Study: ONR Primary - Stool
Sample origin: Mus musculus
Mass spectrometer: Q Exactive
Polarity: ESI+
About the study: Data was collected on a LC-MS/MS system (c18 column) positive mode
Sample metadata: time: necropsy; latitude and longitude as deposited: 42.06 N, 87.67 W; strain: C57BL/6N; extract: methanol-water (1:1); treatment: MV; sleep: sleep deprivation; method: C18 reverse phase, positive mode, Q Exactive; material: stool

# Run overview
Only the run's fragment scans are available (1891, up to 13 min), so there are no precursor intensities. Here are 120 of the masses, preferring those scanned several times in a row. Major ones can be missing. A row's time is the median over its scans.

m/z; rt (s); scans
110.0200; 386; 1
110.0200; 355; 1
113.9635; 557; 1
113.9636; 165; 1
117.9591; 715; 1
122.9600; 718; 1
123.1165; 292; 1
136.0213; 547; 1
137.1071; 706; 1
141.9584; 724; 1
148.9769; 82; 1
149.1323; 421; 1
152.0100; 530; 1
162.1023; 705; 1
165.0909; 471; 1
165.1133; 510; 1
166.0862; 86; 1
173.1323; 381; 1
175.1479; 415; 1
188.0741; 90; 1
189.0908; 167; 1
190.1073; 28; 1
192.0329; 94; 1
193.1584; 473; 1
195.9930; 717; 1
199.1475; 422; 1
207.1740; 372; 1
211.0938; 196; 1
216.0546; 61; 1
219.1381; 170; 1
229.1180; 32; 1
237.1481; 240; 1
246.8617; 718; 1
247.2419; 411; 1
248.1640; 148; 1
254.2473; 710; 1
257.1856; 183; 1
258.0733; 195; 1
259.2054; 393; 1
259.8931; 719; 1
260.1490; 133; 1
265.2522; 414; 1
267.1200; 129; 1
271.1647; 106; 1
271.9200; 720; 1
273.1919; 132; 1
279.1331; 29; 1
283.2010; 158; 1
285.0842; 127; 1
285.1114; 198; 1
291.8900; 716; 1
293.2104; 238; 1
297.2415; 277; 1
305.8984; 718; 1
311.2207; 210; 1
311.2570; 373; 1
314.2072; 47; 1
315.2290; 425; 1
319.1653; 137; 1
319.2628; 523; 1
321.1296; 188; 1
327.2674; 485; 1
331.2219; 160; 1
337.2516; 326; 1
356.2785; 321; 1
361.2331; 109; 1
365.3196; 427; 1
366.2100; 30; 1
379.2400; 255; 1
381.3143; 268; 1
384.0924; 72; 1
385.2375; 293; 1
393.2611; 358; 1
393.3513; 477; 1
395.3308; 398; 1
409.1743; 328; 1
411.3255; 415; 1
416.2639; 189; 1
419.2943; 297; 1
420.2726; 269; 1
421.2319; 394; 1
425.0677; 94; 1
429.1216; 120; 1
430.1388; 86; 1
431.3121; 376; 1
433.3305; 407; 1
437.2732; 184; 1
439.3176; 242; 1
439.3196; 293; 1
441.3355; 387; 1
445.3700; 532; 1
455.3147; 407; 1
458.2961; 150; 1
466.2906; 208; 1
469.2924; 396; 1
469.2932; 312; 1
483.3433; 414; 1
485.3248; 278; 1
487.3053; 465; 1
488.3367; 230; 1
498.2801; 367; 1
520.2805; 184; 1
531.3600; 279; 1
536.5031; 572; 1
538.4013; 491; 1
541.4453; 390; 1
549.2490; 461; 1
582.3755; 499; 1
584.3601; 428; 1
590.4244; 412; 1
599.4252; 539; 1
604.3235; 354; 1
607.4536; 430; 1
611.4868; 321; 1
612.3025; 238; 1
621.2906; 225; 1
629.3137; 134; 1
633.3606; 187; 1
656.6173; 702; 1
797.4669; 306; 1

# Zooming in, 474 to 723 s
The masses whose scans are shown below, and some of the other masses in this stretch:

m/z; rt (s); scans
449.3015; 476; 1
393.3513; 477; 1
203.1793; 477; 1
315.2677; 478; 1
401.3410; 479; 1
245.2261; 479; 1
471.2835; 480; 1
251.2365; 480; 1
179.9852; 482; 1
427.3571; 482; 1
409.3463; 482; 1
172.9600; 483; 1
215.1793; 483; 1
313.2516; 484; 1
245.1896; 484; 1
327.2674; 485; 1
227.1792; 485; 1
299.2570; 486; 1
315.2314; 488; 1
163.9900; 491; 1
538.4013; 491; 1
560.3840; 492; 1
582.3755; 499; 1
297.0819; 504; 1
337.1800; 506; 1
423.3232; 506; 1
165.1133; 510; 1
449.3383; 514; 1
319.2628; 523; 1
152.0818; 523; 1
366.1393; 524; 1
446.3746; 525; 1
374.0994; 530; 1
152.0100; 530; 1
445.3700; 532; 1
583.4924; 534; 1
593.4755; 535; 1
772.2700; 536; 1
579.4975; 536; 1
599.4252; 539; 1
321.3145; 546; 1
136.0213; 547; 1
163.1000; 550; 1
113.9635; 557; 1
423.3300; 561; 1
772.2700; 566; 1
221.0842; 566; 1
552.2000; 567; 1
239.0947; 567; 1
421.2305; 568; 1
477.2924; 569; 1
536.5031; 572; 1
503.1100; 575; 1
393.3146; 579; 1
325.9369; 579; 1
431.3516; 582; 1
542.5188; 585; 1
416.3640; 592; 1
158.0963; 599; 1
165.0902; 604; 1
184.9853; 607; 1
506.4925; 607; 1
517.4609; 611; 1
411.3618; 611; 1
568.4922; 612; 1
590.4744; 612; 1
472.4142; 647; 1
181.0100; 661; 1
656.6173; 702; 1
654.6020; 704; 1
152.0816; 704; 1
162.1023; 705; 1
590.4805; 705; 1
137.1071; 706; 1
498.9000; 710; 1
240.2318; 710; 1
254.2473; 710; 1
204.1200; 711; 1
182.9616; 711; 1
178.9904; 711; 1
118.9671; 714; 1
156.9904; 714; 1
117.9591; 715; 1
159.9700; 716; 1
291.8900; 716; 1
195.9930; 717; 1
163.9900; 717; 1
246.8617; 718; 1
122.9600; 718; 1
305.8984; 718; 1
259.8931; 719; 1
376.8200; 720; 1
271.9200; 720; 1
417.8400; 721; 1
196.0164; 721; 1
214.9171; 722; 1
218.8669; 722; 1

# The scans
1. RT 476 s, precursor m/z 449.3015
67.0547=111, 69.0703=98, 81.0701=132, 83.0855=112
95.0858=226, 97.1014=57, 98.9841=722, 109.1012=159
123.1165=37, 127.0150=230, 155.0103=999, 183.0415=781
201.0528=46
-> A weak lead: LPA O-20:2, C23H45O6P, [M+H]+. (p = 0.66).
Peaks:
- 67.0547 = C5H7+
- 69.0703 = C5H9+
- 81.0701 = C6H9+
- 83.0855 = C6H11+
- 95.0858 = C7H11+
- 97.1014 = C7H13+
- 98.9841 = H4O4P+
- 109.1012 = C8H13+
- 127.0150 = C2H8O4P+
- 155.0103 = C3H8O5P+
- 183.0415 = C5H12O5P+
- 201.0528 = C5H14O6P+

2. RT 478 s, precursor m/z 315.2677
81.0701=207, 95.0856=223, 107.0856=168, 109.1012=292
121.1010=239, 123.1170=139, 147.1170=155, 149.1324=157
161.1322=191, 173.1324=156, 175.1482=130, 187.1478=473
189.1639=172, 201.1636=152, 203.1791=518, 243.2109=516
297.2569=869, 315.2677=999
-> Composition C22H35O+; not identified further. (p = 1.00). Class: Steroids and steroid derivatives.
Peaks:
- 81.0701 = C6H9+
- 95.0856 = C7H11+
- 107.0856 = C8H11+
- 109.1012 = C8H13+
- 121.1010 = C9H13+
- 123.1170 = C9H15+
- 147.1170 = C11H15+
- 149.1324 = C11H17+
- 161.1322 = C12H17+
- 173.1324 = C13H17+
- 175.1482 = C13H19+
- 187.1478 = C14H19+
- 189.1639 = C14H21+
- 201.1636 = C15H21+
- 203.1791 = C15H23+
- 243.2109 = C18H27+ (C4H8O lost)
- 297.2569 = C22H33+ (H2O lost)
- 315.2677 = precursor

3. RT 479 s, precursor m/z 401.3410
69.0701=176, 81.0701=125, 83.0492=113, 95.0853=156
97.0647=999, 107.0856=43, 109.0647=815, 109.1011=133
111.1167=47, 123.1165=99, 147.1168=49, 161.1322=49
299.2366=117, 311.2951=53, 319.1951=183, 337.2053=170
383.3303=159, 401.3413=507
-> Composition C27H45O2+; not identified further. (p = 1.00). Class: Steroids and steroid derivatives.
Peaks:
- 69.0701 = C5H9+
- 81.0701 = C6H9+
- 83.0492 = C5H7O+
- 95.0853 = C7H11+
- 97.0647 = C6H9O+
- 107.0856 = C8H11+
- 109.0647 = C7H9O+
- 109.1011 = C8H13+
- 111.1167 = C8H15+
- 123.1165 = C9H15+
- 147.1168 = C11H15+
- 161.1322 = C12H17+
- 299.2366 = C21H31O+
- 311.2951 = C20H39O2+ (C7H6 lost)
- 383.3303 = C27H43O+ (H2O lost)
- 401.3413 = precursor

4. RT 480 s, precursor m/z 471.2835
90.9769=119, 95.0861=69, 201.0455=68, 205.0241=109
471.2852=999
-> Elutes with scan 1, and the two masses fit one molecule, C23H45O6P, as [M+H]+ there and [M+Na]+ here. That would make the ion C23H45NaO6P+.

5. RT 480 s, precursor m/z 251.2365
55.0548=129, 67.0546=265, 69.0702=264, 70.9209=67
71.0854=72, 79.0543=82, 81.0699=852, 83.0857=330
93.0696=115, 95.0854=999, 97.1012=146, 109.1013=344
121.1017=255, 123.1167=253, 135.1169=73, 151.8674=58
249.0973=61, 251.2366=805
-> Composition C17H31O+; not identified further. (p = 1.00).
Peaks:
- 55.0548 = C4H7+
- 67.0546 = C5H7+
- 69.0702 = C5H9+
- 71.0854 = C5H11+
- 79.0543 = C6H7+
- 81.0699 = C6H9+
- 83.0857 = C6H11+
- 93.0696 = C7H9+
- 95.0854 = C7H11+
- 97.1012 = C7H13+
- 109.1013 = C8H13+
- 121.1017 = C9H13+
- 123.1167 = C9H15+
- 135.1169 = C10H15+
- 251.2366 = precursor

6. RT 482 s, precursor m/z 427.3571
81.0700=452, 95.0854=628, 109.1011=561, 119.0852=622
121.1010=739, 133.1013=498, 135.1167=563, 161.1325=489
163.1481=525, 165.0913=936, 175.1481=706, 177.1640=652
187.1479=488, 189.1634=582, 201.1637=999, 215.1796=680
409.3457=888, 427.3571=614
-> Composition C29H47O2+; not identified further. (p = 0.99).
Peaks:
- 81.0700 = C6H9+
- 95.0854 = C7H11+
- 109.1011 = C8H13+
- 119.0852 = C9H11+
- 121.1010 = C9H13+
- 133.1013 = C10H13+
- 135.1167 = C10H15+
- 161.1325 = C12H17+
- 163.1481 = C12H19+
- 165.0913 = C10H13O2+
- 175.1481 = C13H19+
- 177.1640 = C13H21+
- 187.1479 = C14H19+
- 189.1634 = C14H21+
- 201.1637 = C15H21+
- 215.1796 = C16H23+
- 409.3457 = C29H45O+ (H2O lost)
- 427.3571 = precursor

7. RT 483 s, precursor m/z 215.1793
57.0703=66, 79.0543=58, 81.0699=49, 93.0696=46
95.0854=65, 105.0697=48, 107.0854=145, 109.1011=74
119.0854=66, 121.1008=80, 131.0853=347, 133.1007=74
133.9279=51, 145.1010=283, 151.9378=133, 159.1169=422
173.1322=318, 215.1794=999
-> Composition C16H23+; not identified further. (p = 1.00).
Peaks:
- 57.0703 = C4H9+
- 79.0543 = C6H7+
- 81.0699 = C6H9+
- 93.0696 = C7H9+
- 95.0854 = C7H11+
- 105.0697 = C8H9+
- 107.0854 = C8H11+
- 109.1011 = C8H13+
- 119.0854 = C9H11+ (C7H12 lost)
- 121.1008 = C9H13+ (C7H10 lost)
- 131.0853 = C10H11+ (C6H12 lost)
- 133.1007 = C10H13+ (C6H10 lost)
- 145.1010 = C11H13+ (C5H10 lost)
- 159.1169 = C12H15+ (C4H8 lost)
- 173.1322 = C13H17+ (C3H6 lost)
- 215.1794 = precursor

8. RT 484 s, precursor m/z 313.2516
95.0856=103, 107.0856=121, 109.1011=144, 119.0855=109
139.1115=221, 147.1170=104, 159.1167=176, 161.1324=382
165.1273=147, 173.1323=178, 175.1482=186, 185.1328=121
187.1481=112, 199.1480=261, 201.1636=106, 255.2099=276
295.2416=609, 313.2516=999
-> Composition C22H33O+; not identified further. (p = 0.98).
Peaks:
- 95.0856 = C7H11+
- 107.0856 = C8H11+
- 109.1011 = C8H13+
- 119.0855 = C9H11+
- 139.1115 = C9H15O+
- 147.1170 = C11H15+
- 159.1167 = C12H15+
- 161.1324 = C12H17+
- 165.1273 = C11H17O+
- 173.1323 = C13H17+
- 175.1482 = C13H19+
- 185.1328 = C14H17+
- 187.1481 = C14H19+
- 199.1480 = C15H19+
- 201.1636 = C15H21+
- 255.2099 = C19H27+ (C3H6O lost)
- 295.2416 = C22H31+ (H2O lost)
- 313.2516 = precursor
Structure candidates, most likely first:
- CC(C=O)C1CCC2C3=CC=C4CCCCC4(C)C3CCC21C as [M+H]+, p=0.11
- CC(C=O)C1CCC2C3CC=C4CC(O)CCC4(C)C3CCC12C as [M+H-H2O]+, p=0.08
- CC(=O)C1CCC2C3=CC=C4CC(C)CCC4(C)C3CCC12C as [M+H]+, p=0.04
- CC(=O)C1C(C)CC2C3CCC4CC=CCC4(C)C3=CCC21C as [M+H]+, p=0.04
- other, p=0.73

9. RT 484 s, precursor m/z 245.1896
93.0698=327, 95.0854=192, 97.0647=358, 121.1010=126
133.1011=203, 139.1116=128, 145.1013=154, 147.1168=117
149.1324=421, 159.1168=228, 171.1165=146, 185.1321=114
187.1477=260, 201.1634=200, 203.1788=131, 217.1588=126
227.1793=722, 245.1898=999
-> Composition C17H25O+; not identified further. (p = 1.00).
Peaks:
- 93.0698 = C7H9+
- 95.0854 = C7H11+
- 97.0647 = C6H9O+
- 121.1010 = C9H13+
- 133.1011 = C10H13+
- 139.1116 = C9H15O+
- 145.1013 = C11H13+
- 147.1168 = C11H15+ (C6H10O lost)
- 149.1324 = C11H17+ (C6H8O lost)
- 159.1168 = C12H15+ (C5H10O lost)
- 171.1165 = C13H15+ (C4H10O lost)
- 185.1321 = C14H17+ (C3H8O lost)
- 187.1477 = C14H19+ (C3H6O lost)
- 201.1634 = C15H21+ (C2H4O lost)
- 203.1788 = C15H23+ (C2H2O lost)
- 217.1588 = C15H21O+ (C2H4 lost)
- 227.1793 = C17H23+ (H2O lost)
- 245.1898 = precursor

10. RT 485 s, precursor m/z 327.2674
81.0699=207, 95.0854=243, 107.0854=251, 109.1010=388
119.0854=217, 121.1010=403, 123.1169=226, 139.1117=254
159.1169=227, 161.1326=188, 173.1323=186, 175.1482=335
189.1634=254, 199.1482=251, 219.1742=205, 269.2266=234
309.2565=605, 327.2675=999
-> Composition C23H35O+; not identified further. (p = 0.99).
Peaks:
- 81.0699 = C6H9+
- 95.0854 = C7H11+
- 107.0854 = C8H11+
- 109.1010 = C8H13+
- 119.0854 = C9H11+
- 121.1010 = C9H13+
- 123.1169 = C9H15+
- 139.1117 = C9H15O+
- 159.1169 = C12H15+
- 161.1326 = C12H17+
- 173.1323 = C13H17+
- 175.1482 = C13H19+
- 189.1634 = C14H21+
- 199.1482 = C15H19+
- 219.1742 = C15H23O+
- 269.2266 = C20H29+ (C3H6O lost)
- 309.2565 = C23H33+ (H2O lost)
- 327.2675 = precursor

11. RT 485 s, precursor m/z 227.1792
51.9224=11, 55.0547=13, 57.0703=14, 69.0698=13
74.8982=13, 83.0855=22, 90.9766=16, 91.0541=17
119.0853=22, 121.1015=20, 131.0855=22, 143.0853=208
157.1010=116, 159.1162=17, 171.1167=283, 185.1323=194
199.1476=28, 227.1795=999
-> Composition C17H23+; not identified further. (p = 1.00).
Peaks:
- 55.0547 = C4H7+
- 57.0703 = C4H9+
- 69.0698 = C5H9+
- 83.0855 = C6H11+
- 91.0541 = C7H7+
- 119.0853 = C9H11+
- 121.1015 = C9H13+
- 131.0855 = C10H11+ (C7H12 lost)
- 143.0853 = C11H11+ (C6H12 lost)
- 157.1010 = C12H13+ (C5H10 lost)
- 159.1162 = C12H15+ (C5H8 lost)
- 171.1167 = C13H15+ (C4H8 lost)
- 185.1323 = C14H17+ (C3H6 lost)
- 199.1476 = C15H19+ (C2H4 lost)
- 227.1795 = precursor

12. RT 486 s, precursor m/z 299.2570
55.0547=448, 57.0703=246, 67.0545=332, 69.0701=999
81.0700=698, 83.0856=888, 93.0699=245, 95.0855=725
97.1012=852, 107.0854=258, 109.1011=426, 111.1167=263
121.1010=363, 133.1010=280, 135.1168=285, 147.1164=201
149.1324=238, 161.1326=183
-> Composition C18H35O3+; not identified further. (p = 1.00).
Peaks:
- 55.0547 = C4H7+
- 57.0703 = C4H9+
- 67.0545 = C5H7+
- 69.0701 = C5H9+
- 81.0700 = C6H9+
- 83.0856 = C6H11+
- 93.0699 = C7H9+
- 95.0855 = C7H11+
- 97.1012 = C7H13+
- 107.0854 = C8H11+
- 109.1011 = C8H13+
- 111.1167 = C8H15+
- 121.1010 = C9H13+
- 133.1010 = C10H13+
- 135.1168 = C10H15+
- 147.1164 = C11H15+
- 149.1324 = C11H17+
- 161.1326 = C12H17+

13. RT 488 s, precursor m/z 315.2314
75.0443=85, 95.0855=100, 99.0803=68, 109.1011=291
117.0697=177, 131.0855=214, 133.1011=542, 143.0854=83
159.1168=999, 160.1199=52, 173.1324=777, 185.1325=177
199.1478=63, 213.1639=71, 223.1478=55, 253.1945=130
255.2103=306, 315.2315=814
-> Likely formula C21H30O2 ([M+H]+, ion C21H31O2+). (p = 0.98). Class: Prenol lipids.
Peaks:
- 75.0443 = C3H7O2+
- 95.0855 = C7H11+
- 99.0803 = C6H11O+
- 109.1011 = C8H13+
- 117.0697 = C9H9+
- 131.0855 = C10H11+
- 133.1011 = C10H13+
- 143.0854 = C11H11+
- 159.1168 = C12H15+
- 173.1324 = C13H17+
- 185.1325 = C14H17+
- 199.1478 = C15H19+
- 213.1639 = C16H21+
- 253.1945 = C19H25+ (C2H6O2 lost)
- 255.2103 = C19H27+ (C2H4O2 lost)
- 315.2315 = precursor
Structure candidates for C21H30O2 [M+H]+, most likely first:
- Methyl dehydroabietate, COC(=O)C1(C)CCCC2(C)c3ccc(C(C)C)cc3CCC12, p=0.45
- other, p=0.55

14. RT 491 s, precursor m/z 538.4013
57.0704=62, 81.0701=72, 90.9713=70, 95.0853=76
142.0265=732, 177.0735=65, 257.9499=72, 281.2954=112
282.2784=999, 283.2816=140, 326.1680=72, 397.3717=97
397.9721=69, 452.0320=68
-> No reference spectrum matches. Formula: undetermined. By mass alone: 95.0853 C7H11+, 81.0701 C6H9+, 57.0704 C4H9+.

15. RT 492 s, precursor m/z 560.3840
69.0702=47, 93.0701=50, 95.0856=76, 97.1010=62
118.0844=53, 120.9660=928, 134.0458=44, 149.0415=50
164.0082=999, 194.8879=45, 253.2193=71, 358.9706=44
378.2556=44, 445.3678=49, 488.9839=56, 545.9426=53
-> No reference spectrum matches. Formula: undetermined. By mass alone: 97.1010 C7H13+, 95.0856 C7H11+.

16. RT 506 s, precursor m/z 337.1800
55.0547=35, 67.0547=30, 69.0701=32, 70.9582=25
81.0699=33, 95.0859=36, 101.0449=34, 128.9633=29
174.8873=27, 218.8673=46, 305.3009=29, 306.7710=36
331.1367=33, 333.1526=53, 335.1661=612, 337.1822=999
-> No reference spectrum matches. Formula: undetermined. By mass alone: 95.0859 C7H11+, 81.0699 C6H9+, 69.0701 C5H9+, 55.0547 C4H7+.

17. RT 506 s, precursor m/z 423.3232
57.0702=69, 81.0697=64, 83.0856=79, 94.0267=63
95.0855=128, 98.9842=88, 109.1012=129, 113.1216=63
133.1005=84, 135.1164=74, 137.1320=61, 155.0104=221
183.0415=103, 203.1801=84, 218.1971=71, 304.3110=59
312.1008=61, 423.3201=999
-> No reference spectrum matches. Candidate ion formulas, none certain: C22H48O5P+ 0.24. By mass alone: 137.1320 C10H17+, 135.1164 C10H15+, 133.1005 C10H13+, 109.1012 C8H13+, 95.0855 C7H11+, 83.0856 C6H11+, 81.0697 C6H9+, 57.0702 C4H9+.

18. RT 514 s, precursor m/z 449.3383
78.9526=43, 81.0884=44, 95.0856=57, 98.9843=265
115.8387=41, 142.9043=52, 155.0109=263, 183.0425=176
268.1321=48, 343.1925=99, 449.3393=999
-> Best ion formula, uncertain: C29H46NaO2+. Another ion of the same compound would help confirm this. (p = 0.80).
Peaks:
- 95.0856 = C7H11+
- 449.3393 = precursor

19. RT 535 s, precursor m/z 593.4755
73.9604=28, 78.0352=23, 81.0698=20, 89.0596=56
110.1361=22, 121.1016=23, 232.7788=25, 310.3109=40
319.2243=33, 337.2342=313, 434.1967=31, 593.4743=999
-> Best ion formula, uncertain: C36H65O6+. Another ion of the same compound would help confirm this.

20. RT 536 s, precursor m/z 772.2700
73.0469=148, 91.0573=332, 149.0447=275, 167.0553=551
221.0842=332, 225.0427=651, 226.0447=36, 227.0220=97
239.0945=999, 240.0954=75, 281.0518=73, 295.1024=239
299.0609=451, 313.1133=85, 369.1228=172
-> Reads as siloxane background ion. (p = 0.95)

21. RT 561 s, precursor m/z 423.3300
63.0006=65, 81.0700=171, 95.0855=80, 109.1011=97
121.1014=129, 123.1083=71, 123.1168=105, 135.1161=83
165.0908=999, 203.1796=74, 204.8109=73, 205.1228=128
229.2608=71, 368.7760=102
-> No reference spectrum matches. Candidate ion formulas, none certain: C22H47O7+ 0.63. If right, neutral C22H46O7, [M+H]+. Under C22H47O7+: peaks explained: 205.1228 C13H17O2+, 203.1796 C15H23+, 165.0908 C10H13O2+, 135.1161 C10H15+, 123.1168 C9H15+, 121.1014 C9H13+, 109.1011 C8H13+, 95.0855 C7H11+, 81.0700 C6H9+.

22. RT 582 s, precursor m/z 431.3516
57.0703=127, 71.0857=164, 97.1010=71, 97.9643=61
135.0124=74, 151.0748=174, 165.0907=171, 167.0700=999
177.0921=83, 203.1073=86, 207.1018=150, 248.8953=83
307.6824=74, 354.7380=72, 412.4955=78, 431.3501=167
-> Best ion formula, uncertain: C28H47O3+. A better scan would help confirm this. (p = 0.90).
Peaks:
- 57.0703 = C4H9+
- 71.0857 = C5H11+
- 97.1010 = C7H13+
- 151.0748 = C9H11O2+
- 165.0907 = C10H13O2+
- 167.0700 = C9H11O3+
- 203.1073 = C13H15O2+
- 207.1018 = C12H15O3+
- 431.3501 = precursor
Structure candidates for C28H46O3 [M+H]+, most likely first:
- CC(=CCC1=C(O)C(C)=C(C)C(=O)C1=O)CCCC(C)CCCC(C)CCCC(C)C, p=0.21
- CC1=C(C)C2=C(CCC(C)(CCCC(C)CCCC(C)CCCC(C)C)O2)C(=O)C1=O, p=0.15
- other, p=0.64

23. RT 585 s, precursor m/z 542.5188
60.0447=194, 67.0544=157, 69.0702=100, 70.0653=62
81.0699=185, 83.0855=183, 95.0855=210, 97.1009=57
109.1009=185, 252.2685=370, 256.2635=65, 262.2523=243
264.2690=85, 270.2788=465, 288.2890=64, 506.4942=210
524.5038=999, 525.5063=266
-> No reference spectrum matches. Formula: undetermined. By mass alone: 109.1009 C8H13+, 97.1009 C7H13+, 95.0855 C7H11+, 83.0855 C6H11+, 81.0699 C6H9+, 70.0653 C4H8N+, 69.0702 C5H9+, 67.0544 C5H7+, 60.0447 C2H6NO+.

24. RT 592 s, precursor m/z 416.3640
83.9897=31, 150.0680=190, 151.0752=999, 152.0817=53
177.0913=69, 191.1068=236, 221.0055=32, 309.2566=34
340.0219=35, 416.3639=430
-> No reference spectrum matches. Candidate ion formulas, none certain: C24H51NO2P+ 0.13. By mass alone: 152.0817 C7H10N3O+.

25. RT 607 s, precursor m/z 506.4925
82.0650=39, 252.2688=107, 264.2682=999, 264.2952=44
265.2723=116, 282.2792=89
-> Cer 18:1;O2/15:0, C33H65NO3, [M+H-H2O]+; ceramide by its class-specific fragments.
Peaks:
- 252.2688 = C17H34N+
- 264.2682 = C18H34N+
- 282.2792 = C18H36NO+

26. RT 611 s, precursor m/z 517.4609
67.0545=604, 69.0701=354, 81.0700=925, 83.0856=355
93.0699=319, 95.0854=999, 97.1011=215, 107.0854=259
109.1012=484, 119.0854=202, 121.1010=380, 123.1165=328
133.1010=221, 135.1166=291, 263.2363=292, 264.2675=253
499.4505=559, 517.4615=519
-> Best ion formula, uncertain: C34H61O3+. (p = 0.54).
Peaks:
- 67.0545 = C5H7+
- 69.0701 = C5H9+
- 81.0700 = C6H9+
- 83.0856 = C6H11+
- 93.0699 = C7H9+
- 95.0854 = C7H11+
- 97.1011 = C7H13+
- 107.0854 = C8H11+
- 109.1012 = C8H13+
- 119.0854 = C9H11+
- 121.1010 = C9H13+
- 123.1165 = C9H15+
- 133.1010 = C10H13+
- 135.1166 = C10H15+
- 263.2363 = C18H31O+
- 499.4505 = C34H59O2+ (H2O lost)
- 517.4615 = precursor
Structure candidates for C34H62O4 [M+H-H2O]+, most likely first:
- 16-[(9Z,12Z)-octadeca-9,12-dienoyl]oxyhexadecanoic acid, CCCCCC=CCC=CCCCCCCCC(=O)OCCCCCCCCCCCCCCCC(=O)O, p=0.26
- CCCCCCC=CCCCCCCCC(=O)OC(CC=CCCCCCCCC(=O)O)CCCCCC, p=0.04
- 3-[(9Z,12Z)-octadeca-9,12-dienoyl]oxyhexadecanoic acid, CCCCCC=CCC=CCCCCCCCC(=O)OC(CCCCCCCCCCCCC)CC(=O)O, p=0.04
- other, p=0.66

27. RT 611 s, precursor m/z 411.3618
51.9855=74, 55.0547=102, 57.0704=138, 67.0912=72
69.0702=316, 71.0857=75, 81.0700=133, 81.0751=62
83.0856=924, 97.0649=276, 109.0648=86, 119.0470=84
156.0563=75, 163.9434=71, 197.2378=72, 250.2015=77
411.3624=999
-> [M+H]+ of C29H46O; best candidate, uncertain: Stigmasta-4,22-dien-3-one, CCC(C=CC(C)C1CCC2C3CCC4=CC(=O)CCC4(C)C3CCC12C)C(C)C. (p = 0.56). Class: Steroids and steroid derivatives.
Peaks:
- 55.0547 = C4H7+
- 57.0704 = C4H9+
- 69.0702 = C5H9+
- 71.0857 = C5H11+
- 81.0700 = C6H9+
- 83.0856 = C6H11+
- 97.0649 = C6H9O+
- 109.0648 = C7H9O+
- 411.3624 = precursor
Structure candidates for C29H46O [M+H]+, most likely first:
- Stigmasta-4,22-dien-3-one, CCC(C=CC(C)C1CCC2C3CCC4=CC(=O)CCC4(C)C3CCC12C)C(C)C, p=0.56
- other, p=0.44

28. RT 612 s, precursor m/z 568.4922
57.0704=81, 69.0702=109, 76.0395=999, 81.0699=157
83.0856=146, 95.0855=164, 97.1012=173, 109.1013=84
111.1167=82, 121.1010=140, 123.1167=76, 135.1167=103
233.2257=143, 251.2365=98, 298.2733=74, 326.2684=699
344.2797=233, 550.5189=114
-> Composition C34H66NO5+; not identified further. (p = 1.00). Class: Carboxylic acids and derivatives.
Peaks:
- 57.0704 = C4H9+
- 69.0702 = C5H9+
- 76.0395 = C2H6NO2+
- 81.0699 = C6H9+
- 83.0856 = C6H11+
- 95.0855 = C7H11+
- 97.1012 = C7H13+
- 109.1013 = C8H13+
- 111.1167 = C8H15+
- 121.1010 = C9H13+
- 123.1167 = C9H15+
- 135.1167 = C10H15+
- 233.2257 = C17H29+
- 251.2365 = C17H31O+
- 298.2733 = C18H36NO2+
- 326.2684 = C19H36NO3+
- 344.2797 = C19H38NO4+

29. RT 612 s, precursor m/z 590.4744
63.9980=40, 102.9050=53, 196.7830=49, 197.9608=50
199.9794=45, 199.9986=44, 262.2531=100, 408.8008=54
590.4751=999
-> Composition C34H65NNaO5+; not identified further. Another ion of the same compound would help confirm this.

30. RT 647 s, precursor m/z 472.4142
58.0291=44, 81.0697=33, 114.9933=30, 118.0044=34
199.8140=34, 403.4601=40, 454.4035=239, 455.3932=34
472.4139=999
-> Composition C31H54NO2+; not identified further. (p = 0.95).
Peaks:
- 58.0291 = C2H4NO+
- 81.0697 = C6H9+
- 454.4035 = C31H52NO+ (H2O lost)
- 472.4139 = precursor
Structure candidates for C31H53NO2 [M+H]+, most likely first:
- CC1(C)CCC23CCC4(C)C(CCC5C6(C)CCC(O)(CN)C(C)(C)C6CCC54C)C2C1OC3, p=0.17
- CON=C1CC(C(C)CCCC(C)C)C2(C)CCC3C(=CCC4C(C)(C)C(O)CCC34C)C12C, p=0.07
- other, p=0.76

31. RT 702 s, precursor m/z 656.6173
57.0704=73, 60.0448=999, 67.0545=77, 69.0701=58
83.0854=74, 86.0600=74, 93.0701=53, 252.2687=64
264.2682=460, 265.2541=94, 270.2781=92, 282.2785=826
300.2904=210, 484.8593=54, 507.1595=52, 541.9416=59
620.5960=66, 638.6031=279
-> Likely formula C40H81NO5 ([M+H]+, ion C40H82NO5+). (p = 0.94). Class: Sphingolipids.
Peaks:
- 57.0704 = C4H9+
- 60.0448 = C2H6NO+
- 67.0545 = C5H7+
- 69.0701 = C5H9+
- 83.0854 = C6H11+
- 86.0600 = C4H8NO+
- 93.0701 = C7H9+
- 252.2687 = C17H34N+
- 264.2682 = C18H34N+
- 270.2781 = C17H36NO+
- 282.2785 = C18H36NO+
- 300.2904 = C18H38NO2+
- 620.5960 = C40H78NO3+ (2 H2O lost)

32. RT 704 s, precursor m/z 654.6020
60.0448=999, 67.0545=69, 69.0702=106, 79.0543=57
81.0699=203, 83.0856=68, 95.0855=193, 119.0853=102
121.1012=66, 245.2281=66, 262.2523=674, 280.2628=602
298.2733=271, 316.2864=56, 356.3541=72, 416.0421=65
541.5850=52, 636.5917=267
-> Likely formula C40H79NO5 ([M+H]+, ion C40H80NO5+). (p = 0.96).
Peaks:
- 60.0448 = C2H6NO+
- 67.0545 = C5H7+
- 69.0702 = C5H9+
- 79.0543 = C6H7+
- 81.0699 = C6H9+
- 83.0856 = C6H11+
- 95.0855 = C7H11+
- 119.0853 = C9H11+
- 121.1012 = C9H13+
- 262.2523 = C18H32N+
- 280.2628 = C18H34NO+
- 298.2733 = C18H36NO2+
- 636.5917 = C40H78NO4+ (H2O lost)

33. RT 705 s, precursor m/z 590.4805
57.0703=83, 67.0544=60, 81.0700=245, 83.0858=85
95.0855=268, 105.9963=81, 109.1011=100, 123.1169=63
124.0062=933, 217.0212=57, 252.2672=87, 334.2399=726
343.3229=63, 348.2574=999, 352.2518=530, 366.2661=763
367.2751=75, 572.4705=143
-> Likely formula C33H67NO5S ([M+H]+, ion C33H68NO5S+). (p = 0.94).
Peaks:
- 57.0703 = C4H9+
- 67.0544 = C5H7+
- 81.0700 = C6H9+
- 83.0858 = C6H11+
- 95.0855 = C7H11+
- 105.9963 = C2H4NO2S+
- 109.1011 = C8H13+
- 123.1169 = C9H15+
- 124.0062 = C2H6NO3S+
- 334.2399 = C17H36NO3S+
- 348.2574 = C18H38NO3S+
- 352.2518 = C17H38NO4S+
- 366.2661 = C18H40NO4S+
- 572.4705 = C33H66NO4S+ (H2O lost)
Structure candidates for C33H67NO5S [M+H]+, most likely first:
- 2-(hexadecanoylamino)-3-hydroxyheptadecane-1-sulfonic acid, CCCCCCCCCCCCCCCC(=O)NC(CS(=O)(=O)O)C(O)CCCCCCCCCCCCCC, p=0.18
- other, p=0.82

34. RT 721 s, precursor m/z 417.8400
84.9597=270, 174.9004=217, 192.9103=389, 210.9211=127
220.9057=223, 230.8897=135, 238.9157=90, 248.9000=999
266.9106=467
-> Reads as inorganic or metal-containing ion. (p = 0.80)

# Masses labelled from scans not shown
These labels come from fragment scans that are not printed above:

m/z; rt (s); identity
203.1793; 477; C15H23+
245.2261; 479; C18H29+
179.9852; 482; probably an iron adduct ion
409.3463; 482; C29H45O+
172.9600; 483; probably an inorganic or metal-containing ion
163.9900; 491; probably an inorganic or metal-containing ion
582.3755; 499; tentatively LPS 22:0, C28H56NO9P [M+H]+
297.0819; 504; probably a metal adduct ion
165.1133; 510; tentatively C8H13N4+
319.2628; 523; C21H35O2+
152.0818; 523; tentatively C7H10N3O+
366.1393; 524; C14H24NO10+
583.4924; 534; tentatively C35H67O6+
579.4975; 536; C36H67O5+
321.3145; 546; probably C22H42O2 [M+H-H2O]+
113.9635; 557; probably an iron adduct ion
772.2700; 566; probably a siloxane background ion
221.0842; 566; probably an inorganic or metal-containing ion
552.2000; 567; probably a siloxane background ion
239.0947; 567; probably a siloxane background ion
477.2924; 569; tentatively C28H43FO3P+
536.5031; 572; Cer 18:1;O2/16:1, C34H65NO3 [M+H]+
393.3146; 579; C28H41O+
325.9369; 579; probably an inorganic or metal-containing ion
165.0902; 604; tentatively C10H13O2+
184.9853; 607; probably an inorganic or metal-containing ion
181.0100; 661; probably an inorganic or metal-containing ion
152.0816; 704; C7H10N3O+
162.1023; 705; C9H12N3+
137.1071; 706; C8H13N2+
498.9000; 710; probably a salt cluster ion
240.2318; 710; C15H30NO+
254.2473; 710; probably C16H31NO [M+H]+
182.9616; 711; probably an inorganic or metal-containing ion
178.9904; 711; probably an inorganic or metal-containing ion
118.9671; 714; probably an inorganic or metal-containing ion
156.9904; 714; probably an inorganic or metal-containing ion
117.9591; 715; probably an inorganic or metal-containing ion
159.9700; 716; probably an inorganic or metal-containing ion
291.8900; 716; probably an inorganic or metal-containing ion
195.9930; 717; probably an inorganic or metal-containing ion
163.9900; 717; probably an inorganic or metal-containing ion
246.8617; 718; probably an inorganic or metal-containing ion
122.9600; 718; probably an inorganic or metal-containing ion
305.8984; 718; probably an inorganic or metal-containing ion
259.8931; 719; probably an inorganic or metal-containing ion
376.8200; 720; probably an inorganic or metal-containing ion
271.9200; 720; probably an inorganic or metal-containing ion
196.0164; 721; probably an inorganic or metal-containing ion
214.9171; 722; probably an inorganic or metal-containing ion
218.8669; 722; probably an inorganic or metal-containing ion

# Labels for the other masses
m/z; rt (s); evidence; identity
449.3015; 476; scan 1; tentatively LPA O-20:2, C23H45O6P [M+H]+
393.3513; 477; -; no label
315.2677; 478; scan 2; C22H35O+
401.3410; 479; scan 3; C27H45O2+
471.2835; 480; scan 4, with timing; probably [M+Na]+ of the molecule that gives 449.3015 (tentatively LPA O-20:2)
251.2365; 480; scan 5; C17H31O+
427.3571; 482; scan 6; C29H47O2+
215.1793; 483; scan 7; C16H23+
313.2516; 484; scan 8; C22H33O+
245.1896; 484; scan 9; C17H25O+
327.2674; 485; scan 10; C23H35O+
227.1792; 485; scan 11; C17H23+
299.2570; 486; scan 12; C18H35O3+
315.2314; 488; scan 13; probably C21H30O2 [M+H]+
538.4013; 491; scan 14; no label
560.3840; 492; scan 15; no label
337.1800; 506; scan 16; no label
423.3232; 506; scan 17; no label
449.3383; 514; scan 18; tentatively C29H46NaO2+
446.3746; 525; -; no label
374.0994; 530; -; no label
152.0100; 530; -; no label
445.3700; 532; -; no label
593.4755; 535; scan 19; tentatively C36H65O6+
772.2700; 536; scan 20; probably a siloxane background ion
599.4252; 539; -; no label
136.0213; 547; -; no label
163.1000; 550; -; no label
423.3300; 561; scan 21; no label
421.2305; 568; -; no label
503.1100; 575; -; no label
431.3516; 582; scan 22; tentatively C28H47O3+
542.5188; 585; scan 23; no label
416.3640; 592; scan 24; no label
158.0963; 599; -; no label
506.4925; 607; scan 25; Cer 18:1;O2/15:0, C33H65NO3 [M+H-H2O]+
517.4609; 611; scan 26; tentatively C34H61O3+
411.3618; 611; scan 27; tentatively Stigmasta-4,22-dien-3-one, C29H46O [M+H]+
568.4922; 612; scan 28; C34H66NO5+
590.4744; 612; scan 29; probably C34H65NNaO5+
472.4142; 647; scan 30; C31H54NO2+
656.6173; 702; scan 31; probably C40H81NO5 [M+H]+
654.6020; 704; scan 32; probably C40H79NO5 [M+H]+
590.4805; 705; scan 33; probably C33H67NO5S [M+H]+
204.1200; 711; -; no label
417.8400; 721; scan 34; probably an inorganic or metal-containing ion

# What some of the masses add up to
- At 476 s, 2 masses probably come from one molecule, tentatively LPA O-20:2 (C23H45O6P): 449.3015 [M+H]+ and 471.2835 [M+Na]+.